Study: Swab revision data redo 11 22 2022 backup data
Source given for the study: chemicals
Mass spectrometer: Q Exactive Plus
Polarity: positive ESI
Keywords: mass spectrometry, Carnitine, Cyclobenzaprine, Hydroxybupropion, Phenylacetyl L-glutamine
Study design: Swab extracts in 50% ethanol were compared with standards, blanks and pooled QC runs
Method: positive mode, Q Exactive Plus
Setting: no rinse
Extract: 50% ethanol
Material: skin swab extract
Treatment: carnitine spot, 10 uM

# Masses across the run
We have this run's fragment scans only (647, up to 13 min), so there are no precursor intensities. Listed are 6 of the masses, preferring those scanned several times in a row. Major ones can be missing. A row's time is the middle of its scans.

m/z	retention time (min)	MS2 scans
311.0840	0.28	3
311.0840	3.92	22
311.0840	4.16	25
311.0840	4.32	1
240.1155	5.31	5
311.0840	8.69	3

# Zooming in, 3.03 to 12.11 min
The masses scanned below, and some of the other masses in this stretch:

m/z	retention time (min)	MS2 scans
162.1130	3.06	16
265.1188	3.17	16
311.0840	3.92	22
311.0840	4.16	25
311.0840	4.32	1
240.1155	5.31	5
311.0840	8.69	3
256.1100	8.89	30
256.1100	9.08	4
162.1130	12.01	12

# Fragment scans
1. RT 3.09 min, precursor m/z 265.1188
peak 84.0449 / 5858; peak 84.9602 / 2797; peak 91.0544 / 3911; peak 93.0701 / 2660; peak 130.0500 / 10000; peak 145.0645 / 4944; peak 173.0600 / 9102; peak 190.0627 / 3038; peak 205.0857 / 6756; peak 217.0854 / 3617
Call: [M+H]+ of C13H16N2O4; a weak lead is Phenylacetylglutamine, NC(=O)CCC(NC(=O)Cc1ccccc1)C(=O)O or something close to it. Estimated probability 0.63. Class: Carboxylic acids and derivatives.
Assigned peaks: 205.0857 C12H13O3+; 190.0627 C11H10O3+•; 173.0600 C11H9O2+; 145.0645 C10H9O+; 130.0500 C5H8NO3+; 93.0701 C7H9+; 91.0544 C7H7+; 84.0449 C4H6NO+
Possible structures for C13H16N2O4 [M+H]+ (probability): Phenylacetylglutamine, NC(=O)CCC(NC(=O)Cc1ccccc1)C(=O)O 42%; not listed 58%

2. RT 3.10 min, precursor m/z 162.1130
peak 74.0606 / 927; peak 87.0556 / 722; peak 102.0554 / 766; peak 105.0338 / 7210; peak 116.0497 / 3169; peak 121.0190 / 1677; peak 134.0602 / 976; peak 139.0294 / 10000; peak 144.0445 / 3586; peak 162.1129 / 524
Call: Best ion formula, uncertain: C7H16NO3+. The call may need more than this one scan.

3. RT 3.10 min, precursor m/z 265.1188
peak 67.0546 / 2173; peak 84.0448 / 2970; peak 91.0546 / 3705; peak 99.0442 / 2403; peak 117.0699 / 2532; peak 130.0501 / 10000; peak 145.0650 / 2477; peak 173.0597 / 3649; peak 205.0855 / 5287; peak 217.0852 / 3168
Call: [M+H]+ of C13H16N2O4; a weak lead is Phenylacetylglutamine, NC(=O)CCC(NC(=O)Cc1ccccc1)C(=O)O or something close to it. Estimated probability 0.62. Class: Carboxylic acids and derivatives.
Assigned peaks: 205.0855 C12H13O3+; 173.0597 C11H9O2+; 145.0650 C10H9O+; 130.0501 C5H8NO3+; 117.0699 C9H9+; 99.0442 C5H7O2+; 91.0546 C7H7+; 84.0448 C4H6NO+; 67.0546 C5H7+
Possible structures for C13H16N2O4 [M+H]+ (probability): Phenylacetylglutamine, NC(=O)CCC(NC(=O)Cc1ccccc1)C(=O)O 41%; not listed 59%

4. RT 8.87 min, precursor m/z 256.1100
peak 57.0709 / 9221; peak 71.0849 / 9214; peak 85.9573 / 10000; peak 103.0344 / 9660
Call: Best ion formula, uncertain: C13H19ClNO2+. A better scan would help confirm this.

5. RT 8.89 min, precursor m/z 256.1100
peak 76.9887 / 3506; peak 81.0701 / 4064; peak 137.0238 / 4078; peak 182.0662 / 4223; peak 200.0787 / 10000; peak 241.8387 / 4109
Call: Best ion formula, uncertain: C13H19ClNO2+. A better scan would help confirm this.

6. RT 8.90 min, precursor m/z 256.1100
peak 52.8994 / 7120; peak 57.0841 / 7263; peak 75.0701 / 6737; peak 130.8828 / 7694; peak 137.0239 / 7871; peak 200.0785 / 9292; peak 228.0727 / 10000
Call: Best ion formula, uncertain: C13H19ClNO2+. A better scan would help confirm this.

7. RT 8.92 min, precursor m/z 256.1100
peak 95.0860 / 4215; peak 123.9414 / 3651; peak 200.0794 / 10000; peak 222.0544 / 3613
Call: Best ion formula, uncertain: C13H19ClNO2+. A better scan would help confirm this.

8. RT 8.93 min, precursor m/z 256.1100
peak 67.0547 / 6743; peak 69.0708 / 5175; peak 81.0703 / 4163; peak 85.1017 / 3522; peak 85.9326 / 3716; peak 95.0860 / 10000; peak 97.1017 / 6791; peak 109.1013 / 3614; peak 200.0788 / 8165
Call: Best ion formula, uncertain: C13H19ClNO2+. A better scan would help confirm this. Estimated probability 0.65.
Assigned peaks: 109.1013 C8H13+; 97.1017 C7H13+; 95.0860 C7H11+; 85.1017 C6H13+; 81.0703 C6H9+; 69.0708 C5H9+; 67.0547 C5H7+

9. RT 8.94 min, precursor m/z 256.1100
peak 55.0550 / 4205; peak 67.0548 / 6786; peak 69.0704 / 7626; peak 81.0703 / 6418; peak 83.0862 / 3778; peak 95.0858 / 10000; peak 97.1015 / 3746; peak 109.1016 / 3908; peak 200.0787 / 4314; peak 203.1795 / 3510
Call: Best ion formula, uncertain: C13H19ClNO2+. A better scan would help confirm this. Estimated probability 0.65.
Assigned peaks: 109.1016 C8H13+; 97.1015 C7H13+; 95.0858 C7H11+; 83.0862 C6H11+; 81.0703 C6H9+; 69.0704 C5H9+; 67.0548 C5H7+; 55.0550 C4H7+

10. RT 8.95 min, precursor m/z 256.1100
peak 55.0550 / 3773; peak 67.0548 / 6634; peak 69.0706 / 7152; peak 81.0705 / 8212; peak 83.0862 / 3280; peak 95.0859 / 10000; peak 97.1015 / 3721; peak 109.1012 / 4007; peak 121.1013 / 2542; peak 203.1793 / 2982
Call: Best ion formula, uncertain: C13H19ClNO2+. A better scan would help confirm this. Estimated probability 0.65.
Assigned peaks: 121.1013 C9H13+; 109.1012 C8H13+; 97.1015 C7H13+; 95.0859 C7H11+; 83.0862 C6H11+; 81.0705 C6H9+; 69.0706 C5H9+; 67.0548 C5H7+; 55.0550 C4H7+

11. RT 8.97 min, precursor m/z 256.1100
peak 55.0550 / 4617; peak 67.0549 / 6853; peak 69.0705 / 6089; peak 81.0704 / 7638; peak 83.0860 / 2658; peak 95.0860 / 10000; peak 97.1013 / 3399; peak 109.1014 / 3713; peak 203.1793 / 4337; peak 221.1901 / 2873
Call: Best ion formula, uncertain: C13H19ClNO2+. A better scan would help confirm this. Estimated probability 0.67.
Assigned peaks: 109.1014 C8H13+; 97.1013 C7H13+; 95.0860 C7H11+; 83.0860 C6H11+; 81.0704 C6H9+; 69.0705 C5H9+; 67.0549 C5H7+; 55.0550 C4H7+

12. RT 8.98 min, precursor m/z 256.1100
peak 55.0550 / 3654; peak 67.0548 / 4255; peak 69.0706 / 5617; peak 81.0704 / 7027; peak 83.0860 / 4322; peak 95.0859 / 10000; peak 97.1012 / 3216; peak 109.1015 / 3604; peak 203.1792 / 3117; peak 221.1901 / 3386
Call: Best ion formula, uncertain: C13H19ClNO2+. A better scan would help confirm this. Estimated probability 0.66.
Assigned peaks: 109.1015 C8H13+; 97.1012 C7H13+; 95.0859 C7H11+; 83.0860 C6H11+; 81.0704 C6H9+; 69.0706 C5H9+; 67.0548 C5H7+; 55.0550 C4H7+

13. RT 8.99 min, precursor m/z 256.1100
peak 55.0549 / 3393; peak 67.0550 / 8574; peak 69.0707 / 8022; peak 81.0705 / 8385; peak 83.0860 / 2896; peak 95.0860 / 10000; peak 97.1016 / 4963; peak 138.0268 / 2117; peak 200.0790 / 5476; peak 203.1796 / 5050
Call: Best ion formula, uncertain: C13H19ClNO2+. A better scan would help confirm this. Estimated probability 0.69.
Assigned peaks: 97.1016 C7H13+; 95.0860 C7H11+; 83.0860 C6H11+; 81.0705 C6H9+; 69.0707 C5H9+; 67.0550 C5H7+; 55.0549 C4H7+

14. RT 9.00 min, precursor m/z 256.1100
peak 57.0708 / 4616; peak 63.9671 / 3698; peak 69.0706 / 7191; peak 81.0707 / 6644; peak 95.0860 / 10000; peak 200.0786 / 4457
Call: Best ion formula, uncertain: C13H19ClNO2+. A better scan would help confirm this. Estimated probability 0.69.
Assigned peaks: 95.0860 C7H11+; 81.0707 C6H9+; 69.0706 C5H9+; 57.0708 C4H9+

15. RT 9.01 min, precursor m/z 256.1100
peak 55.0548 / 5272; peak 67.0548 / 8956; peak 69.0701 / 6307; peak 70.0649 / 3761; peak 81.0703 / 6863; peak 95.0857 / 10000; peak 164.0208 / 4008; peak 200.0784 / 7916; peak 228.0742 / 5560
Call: Best ion formula, uncertain: C13H19ClNO2+. A better scan would help confirm this. Estimated probability 0.69.
Assigned peaks: 95.0857 C7H11+; 81.0703 C6H9+; 70.0649 C4H8N+; 69.0701 C5H9+; 67.0548 C5H7+; 55.0548 C4H7+

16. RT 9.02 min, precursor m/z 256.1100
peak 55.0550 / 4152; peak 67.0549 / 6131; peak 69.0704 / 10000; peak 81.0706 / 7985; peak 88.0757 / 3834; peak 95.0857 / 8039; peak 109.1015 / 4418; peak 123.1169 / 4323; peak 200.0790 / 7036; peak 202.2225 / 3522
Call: Best ion formula, uncertain: C13H19ClNO2+. A better scan would help confirm this. Estimated probability 0.69.
Assigned peaks: 123.1169 C9H15+; 109.1015 C8H13+; 95.0857 C7H11+; 88.0757 C4H10NO+; 81.0706 C6H9+; 69.0704 C5H9+; 67.0549 C5H7+; 55.0550 C4H7+

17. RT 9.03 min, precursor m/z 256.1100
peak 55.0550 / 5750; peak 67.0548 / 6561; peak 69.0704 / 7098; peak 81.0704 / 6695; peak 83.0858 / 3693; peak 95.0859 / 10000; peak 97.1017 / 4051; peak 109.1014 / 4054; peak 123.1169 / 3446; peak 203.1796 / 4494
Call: Best ion formula, uncertain: C13H19ClNO2+. A better scan would help confirm this. Estimated probability 0.69.
Assigned peaks: 123.1169 C9H15+; 109.1014 C8H13+; 97.1017 C7H13+; 95.0859 C7H11+; 83.0858 C6H11+; 81.0704 C6H9+; 69.0704 C5H9+; 67.0548 C5H7+; 55.0550 C4H7+

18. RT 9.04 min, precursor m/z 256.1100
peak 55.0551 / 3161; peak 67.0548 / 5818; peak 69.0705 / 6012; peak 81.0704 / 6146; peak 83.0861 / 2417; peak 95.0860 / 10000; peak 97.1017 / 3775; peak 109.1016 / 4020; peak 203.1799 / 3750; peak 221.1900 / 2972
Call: Best ion formula, uncertain: C13H19ClNO2+. A better scan would help confirm this. Estimated probability 0.69.
Assigned peaks: 109.1016 C8H13+; 97.1017 C7H13+; 95.0860 C7H11+; 83.0861 C6H11+; 81.0704 C6H9+; 69.0705 C5H9+; 67.0548 C5H7+; 55.0551 C4H7+

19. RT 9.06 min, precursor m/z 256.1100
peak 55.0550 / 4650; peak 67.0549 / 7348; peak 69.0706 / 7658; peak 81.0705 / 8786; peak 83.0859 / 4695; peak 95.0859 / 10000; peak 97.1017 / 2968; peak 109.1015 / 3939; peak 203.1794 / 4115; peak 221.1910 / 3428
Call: Best ion formula, uncertain: C13H19ClNO2+. A better scan would help confirm this. Estimated probability 0.67.
Assigned peaks: 109.1015 C8H13+; 97.1017 C7H13+; 95.0859 C7H11+; 83.0859 C6H11+; 81.0705 C6H9+; 69.0706 C5H9+; 67.0549 C5H7+; 55.0550 C4H7+

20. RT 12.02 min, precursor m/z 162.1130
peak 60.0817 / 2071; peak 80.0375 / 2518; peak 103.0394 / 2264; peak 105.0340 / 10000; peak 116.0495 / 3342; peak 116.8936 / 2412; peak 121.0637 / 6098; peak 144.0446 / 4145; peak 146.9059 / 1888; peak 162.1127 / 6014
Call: Best ion formula, uncertain: C7H16NO3+. A better scan would help confirm this.

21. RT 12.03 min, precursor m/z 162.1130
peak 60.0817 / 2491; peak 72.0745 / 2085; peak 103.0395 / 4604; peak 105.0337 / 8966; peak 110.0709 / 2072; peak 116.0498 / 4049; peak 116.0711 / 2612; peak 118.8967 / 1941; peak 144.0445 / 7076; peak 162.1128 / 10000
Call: Best ion formula, uncertain: C7H16NO3+.

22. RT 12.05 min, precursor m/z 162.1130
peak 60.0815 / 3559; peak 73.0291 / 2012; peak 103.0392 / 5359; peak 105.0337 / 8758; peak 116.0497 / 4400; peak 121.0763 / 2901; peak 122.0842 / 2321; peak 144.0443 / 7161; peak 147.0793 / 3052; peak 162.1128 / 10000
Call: Best ion formula, uncertain: C7H16NO3+.

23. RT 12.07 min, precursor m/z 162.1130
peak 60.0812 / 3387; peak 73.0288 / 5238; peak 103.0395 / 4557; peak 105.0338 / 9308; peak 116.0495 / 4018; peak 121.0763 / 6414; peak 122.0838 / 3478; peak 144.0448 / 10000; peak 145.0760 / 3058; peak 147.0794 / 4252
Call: Best ion formula, uncertain: C7H16NO3+.

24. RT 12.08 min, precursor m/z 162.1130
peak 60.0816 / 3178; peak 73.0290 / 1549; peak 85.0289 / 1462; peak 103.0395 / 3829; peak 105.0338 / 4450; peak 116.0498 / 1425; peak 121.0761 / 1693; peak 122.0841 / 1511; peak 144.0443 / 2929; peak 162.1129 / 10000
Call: Best ion formula, uncertain: C7H16NO3+.

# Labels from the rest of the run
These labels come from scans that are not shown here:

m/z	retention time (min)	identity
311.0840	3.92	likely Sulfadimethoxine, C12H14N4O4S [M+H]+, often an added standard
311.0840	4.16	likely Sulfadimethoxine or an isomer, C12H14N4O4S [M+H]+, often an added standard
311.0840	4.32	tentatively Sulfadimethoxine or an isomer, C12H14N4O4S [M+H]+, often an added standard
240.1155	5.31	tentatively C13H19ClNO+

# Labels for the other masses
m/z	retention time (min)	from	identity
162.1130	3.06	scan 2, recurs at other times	tentatively C7H16NO3+ (perhaps background, or a peak's tail)
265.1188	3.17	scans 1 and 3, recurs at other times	tentatively Phenylacetylglutamine or an isomer, C13H16N2O4 [M+H]+ (perhaps background, or a peak's tail)
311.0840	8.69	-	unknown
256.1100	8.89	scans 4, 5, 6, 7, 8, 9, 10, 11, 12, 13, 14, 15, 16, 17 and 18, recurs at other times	tentatively C13H19ClNO2+ (perhaps background, or a peak's tail)
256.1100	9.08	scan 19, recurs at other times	tentatively C13H19ClNO2+ (perhaps background, or a peak's tail)
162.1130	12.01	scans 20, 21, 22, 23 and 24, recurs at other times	tentatively C7H16NO3+ (perhaps background, or a peak's tail)